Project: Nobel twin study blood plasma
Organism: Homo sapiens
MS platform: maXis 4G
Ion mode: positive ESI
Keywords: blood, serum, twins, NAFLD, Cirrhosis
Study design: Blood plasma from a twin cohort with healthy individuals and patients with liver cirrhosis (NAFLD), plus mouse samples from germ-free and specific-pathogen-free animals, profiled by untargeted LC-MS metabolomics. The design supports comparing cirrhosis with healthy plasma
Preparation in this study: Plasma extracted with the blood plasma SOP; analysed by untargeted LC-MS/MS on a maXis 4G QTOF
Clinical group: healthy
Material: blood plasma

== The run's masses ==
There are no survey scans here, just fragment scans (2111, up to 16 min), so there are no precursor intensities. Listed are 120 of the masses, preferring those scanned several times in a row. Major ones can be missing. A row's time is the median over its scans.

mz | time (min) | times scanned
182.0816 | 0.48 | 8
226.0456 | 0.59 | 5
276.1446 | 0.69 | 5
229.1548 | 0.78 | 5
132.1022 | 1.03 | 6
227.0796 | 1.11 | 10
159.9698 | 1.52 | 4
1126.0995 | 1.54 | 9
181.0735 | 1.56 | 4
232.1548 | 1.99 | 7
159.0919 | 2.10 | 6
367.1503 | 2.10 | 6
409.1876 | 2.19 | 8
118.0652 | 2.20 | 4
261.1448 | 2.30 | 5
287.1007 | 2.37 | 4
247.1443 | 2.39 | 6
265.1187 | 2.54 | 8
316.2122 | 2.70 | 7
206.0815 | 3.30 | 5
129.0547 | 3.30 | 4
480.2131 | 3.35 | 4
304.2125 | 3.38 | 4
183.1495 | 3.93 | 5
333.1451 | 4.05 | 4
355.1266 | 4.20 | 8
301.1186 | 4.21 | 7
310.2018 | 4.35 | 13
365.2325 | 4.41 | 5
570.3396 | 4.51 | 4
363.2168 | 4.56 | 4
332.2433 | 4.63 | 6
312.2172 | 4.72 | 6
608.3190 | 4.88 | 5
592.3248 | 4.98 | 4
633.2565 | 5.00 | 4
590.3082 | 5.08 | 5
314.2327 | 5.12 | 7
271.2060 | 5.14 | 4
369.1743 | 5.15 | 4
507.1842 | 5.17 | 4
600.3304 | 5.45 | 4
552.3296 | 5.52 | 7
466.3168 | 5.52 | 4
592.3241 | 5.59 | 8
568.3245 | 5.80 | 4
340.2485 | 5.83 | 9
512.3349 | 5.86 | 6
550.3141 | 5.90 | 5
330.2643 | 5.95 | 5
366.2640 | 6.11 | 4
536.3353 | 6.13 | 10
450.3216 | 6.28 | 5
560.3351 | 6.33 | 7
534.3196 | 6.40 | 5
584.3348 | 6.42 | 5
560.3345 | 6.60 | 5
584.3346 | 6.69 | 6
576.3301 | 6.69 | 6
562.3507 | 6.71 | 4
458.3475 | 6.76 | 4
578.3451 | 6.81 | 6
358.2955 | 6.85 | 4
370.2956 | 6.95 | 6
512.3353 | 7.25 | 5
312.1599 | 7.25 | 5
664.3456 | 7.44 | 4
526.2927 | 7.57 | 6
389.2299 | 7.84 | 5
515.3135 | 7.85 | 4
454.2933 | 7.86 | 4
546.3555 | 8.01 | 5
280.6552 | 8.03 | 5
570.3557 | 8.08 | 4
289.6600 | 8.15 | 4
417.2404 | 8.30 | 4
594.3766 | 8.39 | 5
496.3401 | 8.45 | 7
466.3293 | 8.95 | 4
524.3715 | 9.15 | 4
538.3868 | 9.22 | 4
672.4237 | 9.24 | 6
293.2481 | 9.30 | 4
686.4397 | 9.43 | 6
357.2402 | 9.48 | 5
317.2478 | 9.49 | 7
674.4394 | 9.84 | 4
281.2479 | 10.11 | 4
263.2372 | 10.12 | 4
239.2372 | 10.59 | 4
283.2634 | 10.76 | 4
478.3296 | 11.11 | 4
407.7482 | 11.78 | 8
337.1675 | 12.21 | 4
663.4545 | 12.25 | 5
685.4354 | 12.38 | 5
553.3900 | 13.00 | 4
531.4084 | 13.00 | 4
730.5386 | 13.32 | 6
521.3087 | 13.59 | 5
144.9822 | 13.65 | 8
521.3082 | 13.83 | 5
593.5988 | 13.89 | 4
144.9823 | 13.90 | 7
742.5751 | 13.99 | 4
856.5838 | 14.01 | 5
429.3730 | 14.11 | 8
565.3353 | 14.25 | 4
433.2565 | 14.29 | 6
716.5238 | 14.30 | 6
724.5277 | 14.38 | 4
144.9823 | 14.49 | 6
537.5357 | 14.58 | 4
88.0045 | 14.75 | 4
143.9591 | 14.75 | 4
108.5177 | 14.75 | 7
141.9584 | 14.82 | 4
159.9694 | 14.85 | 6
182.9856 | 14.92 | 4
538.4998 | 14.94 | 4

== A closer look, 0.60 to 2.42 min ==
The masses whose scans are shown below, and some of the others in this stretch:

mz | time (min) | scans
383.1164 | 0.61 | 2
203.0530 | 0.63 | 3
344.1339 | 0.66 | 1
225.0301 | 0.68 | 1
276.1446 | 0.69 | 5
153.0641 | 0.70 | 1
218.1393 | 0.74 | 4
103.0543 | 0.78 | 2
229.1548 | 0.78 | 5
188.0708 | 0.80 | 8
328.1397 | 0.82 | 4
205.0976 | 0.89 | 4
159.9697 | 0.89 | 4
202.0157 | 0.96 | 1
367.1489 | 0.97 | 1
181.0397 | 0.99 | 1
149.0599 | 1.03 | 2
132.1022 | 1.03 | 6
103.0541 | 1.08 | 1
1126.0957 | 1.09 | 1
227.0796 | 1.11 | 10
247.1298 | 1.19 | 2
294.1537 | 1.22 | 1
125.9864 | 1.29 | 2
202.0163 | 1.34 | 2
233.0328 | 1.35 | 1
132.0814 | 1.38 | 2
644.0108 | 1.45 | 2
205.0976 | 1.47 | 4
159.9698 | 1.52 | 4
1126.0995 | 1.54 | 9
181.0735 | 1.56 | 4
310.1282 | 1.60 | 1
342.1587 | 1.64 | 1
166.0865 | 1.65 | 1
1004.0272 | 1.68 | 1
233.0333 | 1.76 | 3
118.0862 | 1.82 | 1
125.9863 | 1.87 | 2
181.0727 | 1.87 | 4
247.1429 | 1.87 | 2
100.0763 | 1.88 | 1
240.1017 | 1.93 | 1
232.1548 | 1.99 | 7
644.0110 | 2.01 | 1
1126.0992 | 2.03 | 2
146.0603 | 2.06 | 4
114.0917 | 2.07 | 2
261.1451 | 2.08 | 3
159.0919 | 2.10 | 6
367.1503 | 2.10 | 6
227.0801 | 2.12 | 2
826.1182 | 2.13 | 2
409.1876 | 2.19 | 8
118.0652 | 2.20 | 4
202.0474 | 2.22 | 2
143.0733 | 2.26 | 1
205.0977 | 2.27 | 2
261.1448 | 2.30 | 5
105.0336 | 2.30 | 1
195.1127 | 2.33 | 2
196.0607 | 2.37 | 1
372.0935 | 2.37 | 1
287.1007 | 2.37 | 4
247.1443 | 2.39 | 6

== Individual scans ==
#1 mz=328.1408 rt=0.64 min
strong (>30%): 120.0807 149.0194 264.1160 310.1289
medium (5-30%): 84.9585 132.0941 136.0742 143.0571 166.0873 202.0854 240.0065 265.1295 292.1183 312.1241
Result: Best ion formula, uncertain: C15H22NO7+. This scan alone may not settle the call. Some main peaks are unassigned, so the spectrum may be mixed.

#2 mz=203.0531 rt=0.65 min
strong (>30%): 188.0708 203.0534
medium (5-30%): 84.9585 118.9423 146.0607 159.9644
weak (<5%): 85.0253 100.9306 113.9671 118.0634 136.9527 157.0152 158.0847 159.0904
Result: Best ion formula, uncertain: C12H11OS+. Possibly formed in the source.

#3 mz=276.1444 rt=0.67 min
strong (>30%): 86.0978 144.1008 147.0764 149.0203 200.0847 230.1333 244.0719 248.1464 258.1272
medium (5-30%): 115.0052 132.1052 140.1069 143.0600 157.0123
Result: Low-mass fragments fit 143.0600 C9H7N2+, 140.1069 C8H14NO+.

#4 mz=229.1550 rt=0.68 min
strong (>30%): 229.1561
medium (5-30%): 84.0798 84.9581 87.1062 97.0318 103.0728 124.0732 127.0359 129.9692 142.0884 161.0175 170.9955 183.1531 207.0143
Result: Best ion formula, uncertain: C11H21N2O3+. This scan alone may not settle the call.

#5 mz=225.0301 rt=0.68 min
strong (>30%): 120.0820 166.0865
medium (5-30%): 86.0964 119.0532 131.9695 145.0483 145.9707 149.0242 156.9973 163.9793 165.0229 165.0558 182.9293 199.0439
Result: Not annotated.

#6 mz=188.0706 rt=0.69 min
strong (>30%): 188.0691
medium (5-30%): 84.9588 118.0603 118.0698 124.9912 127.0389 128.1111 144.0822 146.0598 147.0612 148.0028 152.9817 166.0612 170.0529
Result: Best ion formula, uncertain: C11H10NO2+.

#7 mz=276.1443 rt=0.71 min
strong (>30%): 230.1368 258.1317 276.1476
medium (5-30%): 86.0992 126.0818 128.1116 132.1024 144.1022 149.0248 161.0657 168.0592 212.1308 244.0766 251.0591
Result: Neutral losses: C5H8O4 to 144.1022. Low-mass fragments fit 144.1022 C7H14NO2+, 132.1024 C6H14NO2+.

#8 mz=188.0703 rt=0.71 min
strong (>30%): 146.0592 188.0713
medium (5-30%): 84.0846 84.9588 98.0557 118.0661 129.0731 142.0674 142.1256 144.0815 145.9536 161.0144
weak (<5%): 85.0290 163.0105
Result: Best ion formula, uncertain: C11H10NO2+.
Peak assignments:
- 188.0713 = C11H10NO2+ (precursor)
- 146.0592 = C9H8NO+ (loss of C2H2O)
- 144.0815 = C10H10N+ (loss of CO2)
- 85.0290 = C4H5O2+ (loss of C7H5N)

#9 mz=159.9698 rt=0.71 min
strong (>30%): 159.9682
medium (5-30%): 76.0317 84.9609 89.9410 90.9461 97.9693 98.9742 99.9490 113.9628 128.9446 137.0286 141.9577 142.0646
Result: Reads as inorganic or metal-containing ion.

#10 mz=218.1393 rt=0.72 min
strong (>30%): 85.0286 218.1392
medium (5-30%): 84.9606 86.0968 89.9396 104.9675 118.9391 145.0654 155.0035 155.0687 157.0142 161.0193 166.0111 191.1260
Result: The ion is C10H20NO4+. This scan alone may not settle the call.

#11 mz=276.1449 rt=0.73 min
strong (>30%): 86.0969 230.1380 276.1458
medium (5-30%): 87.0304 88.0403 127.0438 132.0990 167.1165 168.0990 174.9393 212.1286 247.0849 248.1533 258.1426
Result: Neutral losses: CH2O2 to 230.1380, CH2O2 + H2O to 212.1286. Low-mass fragments fit 86.0969 C5H12N+. Candidate ion formulas, none certain: C12H22NO6+ 0.24.

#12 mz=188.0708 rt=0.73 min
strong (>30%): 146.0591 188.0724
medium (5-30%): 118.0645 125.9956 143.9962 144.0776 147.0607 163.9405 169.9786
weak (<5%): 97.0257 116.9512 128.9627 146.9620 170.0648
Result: Neutral losses: C2H2O to 146.0591. Low-mass fragments fit 118.0645 C8H8N+.

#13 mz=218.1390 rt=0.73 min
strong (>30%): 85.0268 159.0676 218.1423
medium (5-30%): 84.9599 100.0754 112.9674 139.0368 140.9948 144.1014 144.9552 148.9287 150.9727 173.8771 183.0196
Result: Low-mass fragments fit 100.0754 C5H10NO+.

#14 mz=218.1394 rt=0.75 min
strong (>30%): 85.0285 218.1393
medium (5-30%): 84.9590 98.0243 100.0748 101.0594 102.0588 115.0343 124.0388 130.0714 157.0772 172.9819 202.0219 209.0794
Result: The ion is C10H20NO4+. This scan alone may not settle the call.

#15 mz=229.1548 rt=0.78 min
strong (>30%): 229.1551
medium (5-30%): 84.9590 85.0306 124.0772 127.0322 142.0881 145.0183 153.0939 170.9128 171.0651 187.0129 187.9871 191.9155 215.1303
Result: The ion is C11H21N2O3+. This scan alone may not settle the call.

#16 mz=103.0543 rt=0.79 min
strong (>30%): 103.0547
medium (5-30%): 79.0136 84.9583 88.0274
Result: Best ion formula, uncertain: C8H7+. This scan alone may not settle the call.

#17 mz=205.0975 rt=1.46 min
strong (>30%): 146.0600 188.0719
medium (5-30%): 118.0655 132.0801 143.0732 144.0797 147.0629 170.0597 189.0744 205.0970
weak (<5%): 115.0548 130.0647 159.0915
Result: [M+H]+, C11H12N2O2, NC(Cc1c[nH]c2ccccc12)C(=O)O, Tryptophan [level 2] The spectrum does not separate it from O=C(O)CNCc1c[nH]c2ccccc12. (Organoheterocyclic compounds / Indoles and derivatives).
Peak assignments:
- 205.0970 = C11H13N2O2+ (precursor)
- 170.0597 = C11H8NO+ (loss of H2O + NH3)
- 159.0915 = C10H11N2+ (loss of CH2O2)
- 146.0600 = C9H8NO+ (loss of C2H5NO)
- 132.0801 = C9H10N+ (loss of C2H3NO2)
- 130.0647 = C9H8N+ (loss of C2H5NO2)
- 118.0655 = C8H8N+ (loss of C3H5NO2)
- 115.0548 = C9H7+ (loss of C2H6N2O2)

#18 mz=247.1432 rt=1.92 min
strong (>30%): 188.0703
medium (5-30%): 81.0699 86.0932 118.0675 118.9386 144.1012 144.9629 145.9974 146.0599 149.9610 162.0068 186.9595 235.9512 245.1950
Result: The ion is C14H19N2O2+. This scan alone may not settle the call.

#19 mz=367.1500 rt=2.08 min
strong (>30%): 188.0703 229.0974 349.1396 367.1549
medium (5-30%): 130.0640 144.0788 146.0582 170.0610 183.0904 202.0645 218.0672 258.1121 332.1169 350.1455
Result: Tentatively 1-beta-D-Glucopyranosyl-L-tryptophan, NC(Cc1cn(C2OC(CO)C(O)C(O)C2O)c2ccccc12)C(=O)O or a related isomer (C17H22N2O7, [M+H]+).
Peak assignments:
- 349.1396 = C17H21N2O6+ (loss of H2O)
- 258.1121 = C15H16NO3+ (loss of C2H7NO4)
- 229.0974 = C13H13N2O2+ (loss of C4H10O5)
- 202.0645 = C15H8N+
- 188.0703 = C11H10NO2+ (loss of C6H13NO5)
Structure candidates for C17H22N2O7 [M+H]+, most likely first:
- 0.50 1-beta-D-Glucopyranosyl-L-tryptophan, NC(Cc1cn(C2OC(CO)C(O)C(O)C2O)c2ccccc12)C(=O)O
- 0.07 O=C(O)C(Cc1c[nH]c2ccccc12)NCC(=O)C(O)C(O)C(O)CO
- 0.43 something else

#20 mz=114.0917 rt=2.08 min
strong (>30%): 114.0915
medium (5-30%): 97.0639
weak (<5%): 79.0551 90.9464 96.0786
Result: The ion is C6H12NO+. This scan alone may not settle the call.
Peak assignments:
- 114.0915 = C6H12NO+ (precursor)
- 97.0639 = C6H9O+ (loss of NH3)
- 79.0551 = C6H7+ (loss of H2O + NH3)

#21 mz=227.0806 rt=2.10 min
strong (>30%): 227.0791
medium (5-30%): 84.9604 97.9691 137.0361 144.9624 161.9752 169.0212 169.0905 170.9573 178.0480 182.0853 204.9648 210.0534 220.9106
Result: Neutral losses: NH3 to 210.0534.

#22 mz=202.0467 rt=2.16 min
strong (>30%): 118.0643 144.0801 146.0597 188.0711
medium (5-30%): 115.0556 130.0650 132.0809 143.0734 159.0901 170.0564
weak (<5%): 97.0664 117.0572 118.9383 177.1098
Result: Low-mass fragments fit 130.0650 C9H8N+.

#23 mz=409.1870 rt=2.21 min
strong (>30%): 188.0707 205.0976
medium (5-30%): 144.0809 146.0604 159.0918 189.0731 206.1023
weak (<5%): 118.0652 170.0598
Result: The ion is C22H25N4O4+. Class: Indoles and derivatives.
Peak assignments:
- 205.0976 = C11H13N2O2+
- 188.0707 = C11H10NO2+
- 170.0598 = C11H8NO+
- 159.0918 = C10H11N2+
- 146.0604 = C9H8NO+
- 144.0809 = C10H10N+
- 118.0652 = C8H8N+

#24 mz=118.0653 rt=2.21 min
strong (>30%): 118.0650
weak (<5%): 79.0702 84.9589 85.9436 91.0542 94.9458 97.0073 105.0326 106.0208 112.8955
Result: The ion is C8H8N+.

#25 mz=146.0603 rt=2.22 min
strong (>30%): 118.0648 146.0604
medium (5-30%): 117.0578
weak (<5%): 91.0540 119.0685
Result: The ion is C9H8NO+.
Peak assignments:
- 146.0604 = C9H8NO+ (precursor)
- 118.0648 = C8H8N+ (loss of CO)
- 91.0540 = C7H7+ (loss of C2HNO)

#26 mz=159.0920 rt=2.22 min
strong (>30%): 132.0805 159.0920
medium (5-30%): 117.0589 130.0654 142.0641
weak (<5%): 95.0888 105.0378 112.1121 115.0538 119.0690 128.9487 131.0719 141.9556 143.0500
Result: Ion C10H11N2+, likely [M+H]+ of C10H10N2; structure open. This scan alone may not settle the call.
Peak assignments:
- 159.0920 = C10H11N2+ (precursor)
- 142.0641 = C10H8N+ (loss of NH3)
- 132.0805 = C9H10N+ (loss of HCN)
- 130.0654 = C9H8N+ (loss of CH3N)
- 115.0538 = C9H7+ (loss of CH4N2)
Structure candidates for C10H10N2 [M+H]+, most likely first:
- 0.34 1,2,3,4-tetrahydropyrrolo[2,3-b]indole, c1ccc2c3c([nH]c2c1)NCC3
- 0.05 3-(aziridin-2-yl)-1H-indole, c1ccc2c(C3CN3)c[nH]c2c1
- 0.03 2-(1H-indol-3-yl)ethanimine, N=CCc1c[nH]c2ccccc12
- 0.58 something else

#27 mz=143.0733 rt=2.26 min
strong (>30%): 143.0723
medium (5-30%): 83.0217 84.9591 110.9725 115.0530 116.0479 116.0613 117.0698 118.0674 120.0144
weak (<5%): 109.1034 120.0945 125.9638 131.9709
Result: Neutral losses: HCN to 116.0613.

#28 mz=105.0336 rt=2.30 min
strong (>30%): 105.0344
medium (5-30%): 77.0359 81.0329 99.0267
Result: The ion is C7H5O+. This scan alone may not settle the call.

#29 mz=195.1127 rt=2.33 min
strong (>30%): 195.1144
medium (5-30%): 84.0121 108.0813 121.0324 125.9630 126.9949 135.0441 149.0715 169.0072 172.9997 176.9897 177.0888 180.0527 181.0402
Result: Neutral losses: C2H6O to 149.0715. Low-mass fragments fit 108.0813 C7H10N+.

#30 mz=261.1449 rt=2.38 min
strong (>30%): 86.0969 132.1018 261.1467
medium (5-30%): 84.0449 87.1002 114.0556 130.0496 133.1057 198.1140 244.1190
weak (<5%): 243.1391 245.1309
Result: Neutral losses: NH3 to 244.1190, C5H7NO3 to 132.1018. Candidate ion formulas, none certain: C11H21N2O5+ 0.89. If right, neutral C11H20N2O5, [M+H]+. Assuming C11H21N2O5+: assigned ions: 132.1018 C6H14NO2+, 130.0496 C5H8NO3+, 114.0556 C5H8NO2+, 86.0969 C5H12N+, 84.0449 C4H6NO+. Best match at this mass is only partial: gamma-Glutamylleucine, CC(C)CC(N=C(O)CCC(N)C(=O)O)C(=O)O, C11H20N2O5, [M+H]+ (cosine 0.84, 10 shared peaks).

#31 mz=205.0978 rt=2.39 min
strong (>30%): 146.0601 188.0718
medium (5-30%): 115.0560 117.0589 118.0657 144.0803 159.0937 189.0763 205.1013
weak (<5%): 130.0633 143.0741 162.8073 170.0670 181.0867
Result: The ion is C11H13N2O2+. This scan alone may not settle the call.

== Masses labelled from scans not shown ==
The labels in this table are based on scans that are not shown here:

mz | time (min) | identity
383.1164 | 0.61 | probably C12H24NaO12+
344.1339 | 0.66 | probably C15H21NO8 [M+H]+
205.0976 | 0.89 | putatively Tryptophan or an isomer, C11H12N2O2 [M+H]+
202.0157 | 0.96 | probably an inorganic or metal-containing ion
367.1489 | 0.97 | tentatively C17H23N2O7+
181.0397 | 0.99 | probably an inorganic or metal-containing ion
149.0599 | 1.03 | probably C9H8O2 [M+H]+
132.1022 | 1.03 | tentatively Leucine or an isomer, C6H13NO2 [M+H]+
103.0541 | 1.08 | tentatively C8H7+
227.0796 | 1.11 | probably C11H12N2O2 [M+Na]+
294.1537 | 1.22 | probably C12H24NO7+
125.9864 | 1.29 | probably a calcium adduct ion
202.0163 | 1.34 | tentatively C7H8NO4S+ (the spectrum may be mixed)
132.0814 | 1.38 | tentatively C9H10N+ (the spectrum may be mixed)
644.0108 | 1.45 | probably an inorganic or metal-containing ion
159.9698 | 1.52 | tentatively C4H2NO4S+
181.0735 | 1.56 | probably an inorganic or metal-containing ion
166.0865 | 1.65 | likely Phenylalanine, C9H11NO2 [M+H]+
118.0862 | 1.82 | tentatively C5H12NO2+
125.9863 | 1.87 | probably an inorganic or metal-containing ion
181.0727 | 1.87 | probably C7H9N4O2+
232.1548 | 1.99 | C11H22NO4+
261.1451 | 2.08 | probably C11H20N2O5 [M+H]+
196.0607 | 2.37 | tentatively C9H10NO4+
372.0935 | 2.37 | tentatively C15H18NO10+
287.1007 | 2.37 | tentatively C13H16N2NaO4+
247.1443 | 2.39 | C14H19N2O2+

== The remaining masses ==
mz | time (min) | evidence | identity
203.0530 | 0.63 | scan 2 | tentatively C12H11OS+
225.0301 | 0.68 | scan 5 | unassigned
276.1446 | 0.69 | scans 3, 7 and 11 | unassigned
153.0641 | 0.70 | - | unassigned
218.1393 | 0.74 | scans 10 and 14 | probably C10H20NO4+
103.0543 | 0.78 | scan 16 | tentatively C8H7+
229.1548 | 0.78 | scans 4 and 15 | tentatively C11H21N2O3+
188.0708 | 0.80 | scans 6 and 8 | tentatively C11H10NO2+
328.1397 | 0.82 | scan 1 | tentatively C15H22NO7+ (the spectrum may be mixed)
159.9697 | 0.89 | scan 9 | probably an inorganic or metal-containing ion
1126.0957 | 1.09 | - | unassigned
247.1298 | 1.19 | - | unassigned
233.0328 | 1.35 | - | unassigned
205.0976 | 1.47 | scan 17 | putatively Tryptophan or an isomer, C11H12N2O2 [M+H]+
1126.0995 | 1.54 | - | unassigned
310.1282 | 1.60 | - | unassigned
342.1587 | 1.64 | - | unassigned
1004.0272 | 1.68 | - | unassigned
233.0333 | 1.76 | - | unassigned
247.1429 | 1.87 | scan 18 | probably C14H19N2O2+
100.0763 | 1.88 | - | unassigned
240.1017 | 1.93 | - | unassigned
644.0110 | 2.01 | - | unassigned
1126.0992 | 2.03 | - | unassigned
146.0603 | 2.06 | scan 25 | C9H8NO+
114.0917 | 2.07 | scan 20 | probably C6H12NO+
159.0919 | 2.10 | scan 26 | probably C10H10N2 [M+H]+
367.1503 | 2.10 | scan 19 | tentatively 1-beta-D-Glucopyranosyl-L-tryptophan or an isomer, C17H22N2O7 [M+H]+
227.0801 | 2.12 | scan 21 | unassigned
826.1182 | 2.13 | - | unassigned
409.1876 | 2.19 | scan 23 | C22H25N4O4+
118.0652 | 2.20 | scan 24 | probably C8H8N+
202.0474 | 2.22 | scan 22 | unassigned
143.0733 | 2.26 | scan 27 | unassigned
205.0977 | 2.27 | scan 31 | probably C11H13N2O2+
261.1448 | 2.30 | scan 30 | unassigned
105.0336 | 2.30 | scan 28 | probably C7H5O+
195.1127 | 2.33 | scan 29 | unassigned